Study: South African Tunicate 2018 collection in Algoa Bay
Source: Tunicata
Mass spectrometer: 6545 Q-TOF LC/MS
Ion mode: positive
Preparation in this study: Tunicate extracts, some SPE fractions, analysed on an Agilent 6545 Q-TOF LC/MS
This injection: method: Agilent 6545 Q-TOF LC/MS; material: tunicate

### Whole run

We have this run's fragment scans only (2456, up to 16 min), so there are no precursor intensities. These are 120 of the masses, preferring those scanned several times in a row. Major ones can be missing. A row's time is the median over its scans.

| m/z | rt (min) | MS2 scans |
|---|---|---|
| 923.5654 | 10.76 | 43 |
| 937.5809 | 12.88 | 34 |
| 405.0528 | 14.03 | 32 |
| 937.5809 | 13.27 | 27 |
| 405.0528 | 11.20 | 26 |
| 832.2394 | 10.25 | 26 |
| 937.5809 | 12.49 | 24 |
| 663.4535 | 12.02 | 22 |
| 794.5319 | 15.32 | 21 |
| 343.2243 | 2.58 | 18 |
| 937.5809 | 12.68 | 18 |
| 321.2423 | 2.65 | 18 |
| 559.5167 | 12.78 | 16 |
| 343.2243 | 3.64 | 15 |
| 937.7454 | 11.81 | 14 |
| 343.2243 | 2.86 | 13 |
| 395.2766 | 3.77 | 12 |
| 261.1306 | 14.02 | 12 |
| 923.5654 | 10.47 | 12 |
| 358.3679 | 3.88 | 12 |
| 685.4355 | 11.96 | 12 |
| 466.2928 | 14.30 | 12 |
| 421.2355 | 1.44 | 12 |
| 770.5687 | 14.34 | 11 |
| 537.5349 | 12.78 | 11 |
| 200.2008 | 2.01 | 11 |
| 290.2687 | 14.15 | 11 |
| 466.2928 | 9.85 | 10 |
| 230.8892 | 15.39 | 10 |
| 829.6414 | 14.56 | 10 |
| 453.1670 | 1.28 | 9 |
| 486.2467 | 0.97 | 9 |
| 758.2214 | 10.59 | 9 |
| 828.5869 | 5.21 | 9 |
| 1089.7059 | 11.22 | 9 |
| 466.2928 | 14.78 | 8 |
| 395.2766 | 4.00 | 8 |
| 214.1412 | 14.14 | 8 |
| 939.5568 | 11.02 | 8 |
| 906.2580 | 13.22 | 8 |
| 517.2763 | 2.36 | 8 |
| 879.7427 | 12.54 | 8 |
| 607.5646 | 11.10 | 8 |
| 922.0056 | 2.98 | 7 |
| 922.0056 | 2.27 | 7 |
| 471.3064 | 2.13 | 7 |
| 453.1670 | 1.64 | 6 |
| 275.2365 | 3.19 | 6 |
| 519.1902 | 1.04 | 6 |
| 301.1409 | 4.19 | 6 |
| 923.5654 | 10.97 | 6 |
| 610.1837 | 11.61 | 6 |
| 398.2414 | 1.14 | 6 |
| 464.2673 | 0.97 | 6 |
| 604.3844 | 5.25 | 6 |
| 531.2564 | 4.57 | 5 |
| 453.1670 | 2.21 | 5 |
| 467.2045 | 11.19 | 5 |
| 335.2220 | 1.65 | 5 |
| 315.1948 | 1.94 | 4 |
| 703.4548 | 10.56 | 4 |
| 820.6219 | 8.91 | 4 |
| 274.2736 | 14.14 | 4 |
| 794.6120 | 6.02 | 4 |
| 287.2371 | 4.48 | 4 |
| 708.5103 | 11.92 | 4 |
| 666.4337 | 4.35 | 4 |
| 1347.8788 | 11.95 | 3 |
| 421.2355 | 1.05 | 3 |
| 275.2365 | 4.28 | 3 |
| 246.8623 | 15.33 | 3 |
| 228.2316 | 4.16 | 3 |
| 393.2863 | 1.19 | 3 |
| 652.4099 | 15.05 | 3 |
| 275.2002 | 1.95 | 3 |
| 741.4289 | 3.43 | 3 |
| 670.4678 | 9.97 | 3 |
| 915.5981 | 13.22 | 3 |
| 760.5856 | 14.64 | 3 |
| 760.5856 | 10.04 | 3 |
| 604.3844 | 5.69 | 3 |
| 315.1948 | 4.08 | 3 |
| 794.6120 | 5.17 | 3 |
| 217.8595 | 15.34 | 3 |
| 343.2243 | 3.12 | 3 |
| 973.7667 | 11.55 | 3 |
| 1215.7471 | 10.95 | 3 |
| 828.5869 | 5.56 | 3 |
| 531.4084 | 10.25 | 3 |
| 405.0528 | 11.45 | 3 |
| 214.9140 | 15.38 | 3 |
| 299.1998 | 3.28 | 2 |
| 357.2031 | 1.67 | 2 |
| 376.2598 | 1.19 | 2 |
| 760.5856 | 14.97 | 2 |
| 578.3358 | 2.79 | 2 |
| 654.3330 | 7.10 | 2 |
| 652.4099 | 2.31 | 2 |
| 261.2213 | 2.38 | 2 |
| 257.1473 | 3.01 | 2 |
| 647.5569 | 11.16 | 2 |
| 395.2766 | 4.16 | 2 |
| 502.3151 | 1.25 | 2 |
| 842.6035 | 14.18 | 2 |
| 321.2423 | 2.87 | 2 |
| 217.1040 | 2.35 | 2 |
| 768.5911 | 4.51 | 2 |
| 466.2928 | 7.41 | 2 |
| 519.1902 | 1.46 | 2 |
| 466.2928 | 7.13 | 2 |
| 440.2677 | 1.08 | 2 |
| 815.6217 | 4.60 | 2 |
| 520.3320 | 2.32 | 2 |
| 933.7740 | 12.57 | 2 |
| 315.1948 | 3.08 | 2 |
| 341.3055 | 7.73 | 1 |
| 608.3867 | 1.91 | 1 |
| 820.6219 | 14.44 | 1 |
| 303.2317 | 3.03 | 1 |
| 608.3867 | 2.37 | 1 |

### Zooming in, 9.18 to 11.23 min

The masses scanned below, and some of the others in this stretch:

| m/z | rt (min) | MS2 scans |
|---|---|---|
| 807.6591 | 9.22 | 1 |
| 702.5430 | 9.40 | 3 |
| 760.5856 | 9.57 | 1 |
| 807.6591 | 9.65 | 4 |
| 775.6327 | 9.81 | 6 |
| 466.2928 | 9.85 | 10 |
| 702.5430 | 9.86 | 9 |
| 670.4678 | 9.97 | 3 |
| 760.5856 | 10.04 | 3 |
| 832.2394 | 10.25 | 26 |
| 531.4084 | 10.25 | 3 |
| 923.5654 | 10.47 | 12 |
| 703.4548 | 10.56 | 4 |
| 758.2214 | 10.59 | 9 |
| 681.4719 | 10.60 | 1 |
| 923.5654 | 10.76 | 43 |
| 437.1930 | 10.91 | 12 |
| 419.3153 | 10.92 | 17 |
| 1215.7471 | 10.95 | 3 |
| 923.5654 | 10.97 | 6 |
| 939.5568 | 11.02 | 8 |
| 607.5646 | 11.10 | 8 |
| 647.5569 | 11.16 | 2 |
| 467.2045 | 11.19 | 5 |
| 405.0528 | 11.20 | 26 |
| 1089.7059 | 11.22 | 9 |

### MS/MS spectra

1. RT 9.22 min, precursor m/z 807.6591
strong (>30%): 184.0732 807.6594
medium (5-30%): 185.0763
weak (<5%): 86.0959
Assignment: The ion is C44H92N2O8P+. Estimated probability 1.00. Class: Glycerophospholipids.
Fragment ions:
- m/z 184.0732 C5H15NO4P+
- m/z 807.6594 precursor

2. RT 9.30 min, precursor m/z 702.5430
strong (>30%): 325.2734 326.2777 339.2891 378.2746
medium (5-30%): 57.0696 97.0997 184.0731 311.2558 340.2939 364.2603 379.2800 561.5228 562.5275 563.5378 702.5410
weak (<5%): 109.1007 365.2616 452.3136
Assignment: The ion is C39H77NO7P+. Estimated probability 1.00. Class: Glycerophospholipids.
Fragment ions:
- m/z 57.0696 C4H9+
- m/z 109.1007 C8H13+
- m/z 184.0731 C5H15NO4P+
- m/z 325.2734 C20H37O3+
- m/z 339.2891 C21H39O3+
- m/z 364.2603 C18H39NO4P+
- m/z 378.2746 C19H41NO4P+
- m/z 561.5228 C37H69O3+
- m/z 563.5378 C37H71O3+
- m/z 702.5410 precursor

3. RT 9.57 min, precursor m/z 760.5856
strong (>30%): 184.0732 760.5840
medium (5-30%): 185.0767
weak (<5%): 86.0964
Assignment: Likely the lipid PC 34:1 (C42H82NO8P, [M+H]+). Estimated probability 0.89.
Fragment ions:
- m/z 184.0732 C5H15NO4P+
- m/z 760.5840 precursor

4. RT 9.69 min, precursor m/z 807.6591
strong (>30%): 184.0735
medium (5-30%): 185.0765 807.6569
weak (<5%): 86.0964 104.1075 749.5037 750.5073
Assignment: The ion is C44H92N2O8P+. Estimated probability 1.00. Class: Glycerophospholipids.
Fragment ions:
- m/z 184.0735 C5H15NO4P+
- m/z 807.6569 precursor

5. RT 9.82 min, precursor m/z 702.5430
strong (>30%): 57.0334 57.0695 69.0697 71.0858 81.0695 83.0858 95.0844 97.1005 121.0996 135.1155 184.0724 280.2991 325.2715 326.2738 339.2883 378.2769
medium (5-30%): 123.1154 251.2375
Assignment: The ion is C39H77NO7P+. Estimated probability 1.00.
Fragment ions:
- m/z 57.0334 C3H5O+
- m/z 57.0695 C4H9+
- m/z 69.0697 C5H9+
- m/z 71.0858 C5H11+
- m/z 81.0695 C6H9+
- m/z 83.0858 C6H11+
- m/z 97.1005 C7H13+
- m/z 184.0724 C5H15NO4P+
- m/z 251.2375 C17H31O+
- m/z 280.2991 C19H38N+
- m/z 339.2883 C21H39O3+

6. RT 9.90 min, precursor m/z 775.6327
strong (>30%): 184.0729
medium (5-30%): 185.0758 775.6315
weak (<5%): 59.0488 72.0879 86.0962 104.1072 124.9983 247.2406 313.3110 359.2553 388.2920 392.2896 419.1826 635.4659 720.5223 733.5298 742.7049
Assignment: Likely the lipid SM 38:1;O3 (C43H88N2O7P, [M]+). Estimated probability 0.84.
Fragment ions:
- m/z 184.0729 C5H15NO4P+
- m/z 775.6315 precursor

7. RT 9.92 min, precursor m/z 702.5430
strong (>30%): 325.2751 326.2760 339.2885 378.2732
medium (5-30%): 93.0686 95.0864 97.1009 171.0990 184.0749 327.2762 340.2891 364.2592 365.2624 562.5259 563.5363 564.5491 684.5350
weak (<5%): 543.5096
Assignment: The ion is C39H77NO7P+. Estimated probability 1.00. Class: Glycerophospholipids.
Fragment ions:
- m/z 95.0864 C7H11+
- m/z 97.1009 C7H13+
- m/z 184.0749 C12H10NO+
- m/z 325.2751 C20H37O3+
- m/z 339.2885 C21H39O3+
- m/z 364.2592 C18H39NO4P+
- m/z 563.5363 C37H71O3+
- m/z 684.5350 C39H75NO6P+

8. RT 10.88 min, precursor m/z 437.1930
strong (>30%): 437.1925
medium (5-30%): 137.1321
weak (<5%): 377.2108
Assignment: Tentative composition C24H30NaO6+. A better scan would help confirm this. Estimated probability 0.83.
Fragment ions:
- m/z 137.1321 C10H17+
- m/z 437.1925 precursor

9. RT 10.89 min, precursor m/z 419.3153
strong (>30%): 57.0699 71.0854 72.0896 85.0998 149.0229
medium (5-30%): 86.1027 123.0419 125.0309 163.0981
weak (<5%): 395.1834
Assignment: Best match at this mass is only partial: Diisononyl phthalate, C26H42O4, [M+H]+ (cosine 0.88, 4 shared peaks). Formula candidates: C26H43O4+ 0.55. If right, neutral C26H42O4, [M+H]+. Assuming C26H43O4+: assigned product ions: 149.0229 C8H5O3+, 71.0854 C5H11+, 57.0699 C4H9+.

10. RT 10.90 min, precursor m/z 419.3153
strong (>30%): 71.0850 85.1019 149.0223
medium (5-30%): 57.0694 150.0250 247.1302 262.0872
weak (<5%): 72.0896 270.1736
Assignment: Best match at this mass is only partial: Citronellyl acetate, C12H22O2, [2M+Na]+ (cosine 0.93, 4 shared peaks). Formula candidates: C26H43O4+ 0.86. If right, neutral C26H42O4, [M+H]+. Assuming C26H43O4+: assigned product ions: 149.0223 C8H5O3+, 85.1019 C6H13+, 71.0850 C5H11+, 57.0694 C4H9+.

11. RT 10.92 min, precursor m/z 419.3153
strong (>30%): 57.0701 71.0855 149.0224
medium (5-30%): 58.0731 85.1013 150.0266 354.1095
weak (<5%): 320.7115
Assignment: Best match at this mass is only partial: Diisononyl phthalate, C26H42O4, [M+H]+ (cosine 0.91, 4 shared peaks). Formula candidates: C26H43O4+ 0.86. If right, neutral C26H42O4, [M+H]+. Assuming C26H43O4+: fragment formulas: 149.0224 C8H5O3+, 85.1013 C6H13+, 71.0855 C5H11+, 57.0701 C4H9+.

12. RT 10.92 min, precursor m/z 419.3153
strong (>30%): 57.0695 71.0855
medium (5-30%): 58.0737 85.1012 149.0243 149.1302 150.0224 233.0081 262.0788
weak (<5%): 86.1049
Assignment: Ion C26H43O4+, likely [M+H]+ of C26H42O4; structure open. Estimated probability 0.93. Class: Benzene and substituted derivatives. A better scan would help confirm this.
Fragment ions:
- m/z 57.0695 C4H9+
- m/z 71.0855 C5H11+
- m/z 85.1012 C6H13+

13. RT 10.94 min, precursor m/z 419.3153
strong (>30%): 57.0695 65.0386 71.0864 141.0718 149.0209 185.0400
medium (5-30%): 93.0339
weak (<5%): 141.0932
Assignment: Ion C26H43O4+, likely [M+H]+ of C26H42O4; structure open. Estimated probability 0.93. Class: Benzene and substituted derivatives. A better scan would help confirm this.
Fragment ions:
- m/z 57.0695 C4H9+
- m/z 65.0386 C5H5+
- m/z 71.0864 C5H11+
- m/z 93.0339 C6H5O+

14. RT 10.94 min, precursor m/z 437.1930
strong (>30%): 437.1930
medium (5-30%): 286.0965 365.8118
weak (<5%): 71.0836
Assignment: Tentative composition C24H30NaO6+. A better scan would help confirm this.

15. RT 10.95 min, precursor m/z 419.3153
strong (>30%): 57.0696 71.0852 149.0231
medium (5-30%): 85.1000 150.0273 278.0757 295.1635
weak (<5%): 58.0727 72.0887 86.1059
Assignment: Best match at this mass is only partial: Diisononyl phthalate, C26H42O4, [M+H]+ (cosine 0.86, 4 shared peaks). Formula candidates: C26H43O4+ 0.65. If right, neutral C26H42O4, [M+H]+. Assuming C26H43O4+: fragments: 149.0231 C8H5O3+, 71.0852 C5H11+, 57.0696 C4H9+.

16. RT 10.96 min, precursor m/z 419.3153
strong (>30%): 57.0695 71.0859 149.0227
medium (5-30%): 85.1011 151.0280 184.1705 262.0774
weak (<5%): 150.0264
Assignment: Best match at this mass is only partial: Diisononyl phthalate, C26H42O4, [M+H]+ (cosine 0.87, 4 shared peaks). No confident formula. Small ions: 85.1011 C6H13+, 71.0859 C5H11+, 57.0695 C4H9+.

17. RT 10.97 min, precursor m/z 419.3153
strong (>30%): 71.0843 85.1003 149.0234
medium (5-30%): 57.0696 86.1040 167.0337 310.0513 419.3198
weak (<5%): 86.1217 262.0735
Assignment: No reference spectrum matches. No confident formula. Small ions: 85.1003 C6H13+, 57.0696 C4H9+.

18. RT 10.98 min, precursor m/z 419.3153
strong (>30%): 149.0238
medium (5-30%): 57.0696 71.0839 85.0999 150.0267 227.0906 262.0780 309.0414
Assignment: Tentative composition C26H43O4+. Estimated probability 0.66. Class: Benzene and substituted derivatives.
Fragment ions:
- m/z 57.0696 C4H9+
- m/z 149.0238 C8H5O3+

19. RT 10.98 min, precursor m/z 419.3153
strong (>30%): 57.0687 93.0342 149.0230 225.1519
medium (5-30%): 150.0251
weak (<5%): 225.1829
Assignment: Ion C26H43O4+, likely [M+H]+ of C26H42O4; structure open. Estimated probability 0.81. Class: Benzene and substituted derivatives.
Fragment ions:
- m/z 93.0342 C6H5O+
- m/z 149.0230 C8H5O3+
Ranked candidates for C26H42O4 [M+H]+:
- Diisononyl phthalate, CC(C)CCCCCCOC(=O)c1ccccc1C(=O)OCCCCCCC(C)C: 0.26
- Octyl decyl phthalate, CCCCCCCCCCOC(=O)c1ccccc1C(=O)OCCCCCCCC: 0.06
- CC(C)CCCCCCCCOC(=O)c1ccccc1C(=O)OCCCCC(C)C: 0.05
- Dinonyl phthalate, CCCCCCCCCOC(=O)c1ccccc1C(=O)OCCCCCCCCC: 0.05
- 2-(16-methylheptadecoxycarbonyl)benzoic acid, CC(C)CCCCCCCCCCCCCCCOC(=O)c1ccccc1C(=O)O: 0.04
- not listed: 0.54

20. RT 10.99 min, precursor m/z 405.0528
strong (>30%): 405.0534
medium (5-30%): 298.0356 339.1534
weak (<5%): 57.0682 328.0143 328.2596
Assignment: Tentative composition C24H18ClS2+. A better scan would help confirm this.

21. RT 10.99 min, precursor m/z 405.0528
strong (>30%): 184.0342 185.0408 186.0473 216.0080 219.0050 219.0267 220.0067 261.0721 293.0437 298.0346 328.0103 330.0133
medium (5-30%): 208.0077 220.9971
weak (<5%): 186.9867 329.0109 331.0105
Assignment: Tentative composition C24H18ClS2+. A better scan would help confirm this. Estimated probability 0.74.
Fragment ions:
- m/z 184.0342 C12H8S+•
- m/z 261.0721 C18H13S+
- m/z 293.0437 C18H13S2+

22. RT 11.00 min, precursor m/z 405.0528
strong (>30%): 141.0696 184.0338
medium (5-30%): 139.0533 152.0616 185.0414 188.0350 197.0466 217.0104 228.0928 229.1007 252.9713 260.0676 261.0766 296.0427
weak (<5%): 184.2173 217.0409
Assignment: Ion C24H18ClS2+, likely [M]+ of C24H18ClS2; structure open. A better scan would help confirm this. Estimated probability 0.72.
Fragment ions:
- m/z 139.0533 C11H7+
- m/z 141.0696 C11H9+
- m/z 152.0616 C12H8+•
- m/z 184.0338 C12H8S+•
- m/z 185.0414 C12H9S+
- m/z 229.1007 C18H13+

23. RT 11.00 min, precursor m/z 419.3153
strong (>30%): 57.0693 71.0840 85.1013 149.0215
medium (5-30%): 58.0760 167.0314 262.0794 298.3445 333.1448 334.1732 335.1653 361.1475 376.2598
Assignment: Ion C26H43O4+, likely [M+H]+ of C26H42O4; structure open. Estimated probability 0.89. Class: Benzene and substituted derivatives. A better scan would help confirm this.
Fragment ions:
- m/z 57.0693 C4H9+
- m/z 85.1013 C6H13+
Ranked candidates for C26H42O4 [M+H]+:
- Diisononyl phthalate, CC(C)CCCCCCOC(=O)c1ccccc1C(=O)OCCCCCCC(C)C: 0.22
- CC(C)CCCCCCCCOC(=O)c1ccccc1C(=O)OCCCCC(C)C: 0.08
- CC(C)CCCCCCCOC(=O)c1ccccc1C(=O)OCCCCCC(C)C: 0.06
- Bis(3,5,5-trimethylhexyl) phthalate, CC(CCOC(=O)c1ccccc1C(=O)OCCC(C)CC(C)(C)C)CC(C)(C)C: 0.04
- Octyl decyl phthalate, CCCCCCCCCCOC(=O)c1ccccc1C(=O)OCCCCCCCC: 0.03
- not listed: 0.57

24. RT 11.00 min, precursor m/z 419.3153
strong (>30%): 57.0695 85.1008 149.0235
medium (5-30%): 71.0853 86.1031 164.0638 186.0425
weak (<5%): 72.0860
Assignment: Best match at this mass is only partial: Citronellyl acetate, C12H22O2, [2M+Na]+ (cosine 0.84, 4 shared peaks). Formula candidates: C26H43O4+ 0.75. Assuming C26H43O4+: fragments: 149.0235 C8H5O3+, 85.1008 C6H13+, 71.0853 C5H11+, 57.0695 C4H9+.

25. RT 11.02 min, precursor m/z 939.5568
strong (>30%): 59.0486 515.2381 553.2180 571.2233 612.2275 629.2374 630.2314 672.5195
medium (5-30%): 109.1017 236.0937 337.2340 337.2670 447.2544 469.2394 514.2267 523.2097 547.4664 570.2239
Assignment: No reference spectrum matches. No confident formula. Small ions: 109.1017 C8H13+, 59.0486 C3H7O+.

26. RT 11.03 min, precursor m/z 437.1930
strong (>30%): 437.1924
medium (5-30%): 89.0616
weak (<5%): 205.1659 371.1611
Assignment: Tentative composition C24H30NaO6+. A better scan would help confirm this.

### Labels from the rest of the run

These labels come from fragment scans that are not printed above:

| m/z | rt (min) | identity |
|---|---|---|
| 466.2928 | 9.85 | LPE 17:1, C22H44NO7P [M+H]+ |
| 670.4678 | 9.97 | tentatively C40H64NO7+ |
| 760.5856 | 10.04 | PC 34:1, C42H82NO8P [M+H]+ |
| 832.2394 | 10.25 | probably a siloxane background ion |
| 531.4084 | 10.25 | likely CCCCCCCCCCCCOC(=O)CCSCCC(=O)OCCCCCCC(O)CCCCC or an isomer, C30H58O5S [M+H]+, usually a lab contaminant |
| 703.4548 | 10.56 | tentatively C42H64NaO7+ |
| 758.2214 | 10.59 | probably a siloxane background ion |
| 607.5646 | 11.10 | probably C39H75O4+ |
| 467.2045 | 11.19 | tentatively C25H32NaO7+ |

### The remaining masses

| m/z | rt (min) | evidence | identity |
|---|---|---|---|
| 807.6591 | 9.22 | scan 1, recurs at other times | C44H92N2O8P+ (perhaps background, or a peak's tail) |
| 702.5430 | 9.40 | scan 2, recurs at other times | C39H77NO7P+ (perhaps background, or a peak's tail) |
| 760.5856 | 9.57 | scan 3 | likely PC 34:1, C42H82NO8P [M+H]+ |
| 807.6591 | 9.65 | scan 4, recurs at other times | C44H92N2O8P+ (perhaps background, or a peak's tail) |
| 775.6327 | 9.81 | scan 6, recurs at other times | likely SM 38:1;O3, C43H88N2O7P [M]+ (perhaps background, or a peak's tail) |
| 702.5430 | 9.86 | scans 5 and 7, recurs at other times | C39H77NO7P+ (perhaps background, or a peak's tail) |
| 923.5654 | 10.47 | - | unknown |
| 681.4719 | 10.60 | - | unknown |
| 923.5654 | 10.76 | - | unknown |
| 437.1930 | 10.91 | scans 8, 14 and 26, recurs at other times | tentatively C24H30NaO6+ (perhaps background, or a peak's tail) |
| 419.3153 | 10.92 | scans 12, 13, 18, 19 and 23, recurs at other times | probably C26H42O4 [M+H]+ (perhaps background, or a peak's tail) |
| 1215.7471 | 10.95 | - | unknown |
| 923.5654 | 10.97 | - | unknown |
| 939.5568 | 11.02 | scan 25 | unknown |
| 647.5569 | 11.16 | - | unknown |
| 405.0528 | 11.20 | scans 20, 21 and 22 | probably C24H18ClS2 [M]+ |
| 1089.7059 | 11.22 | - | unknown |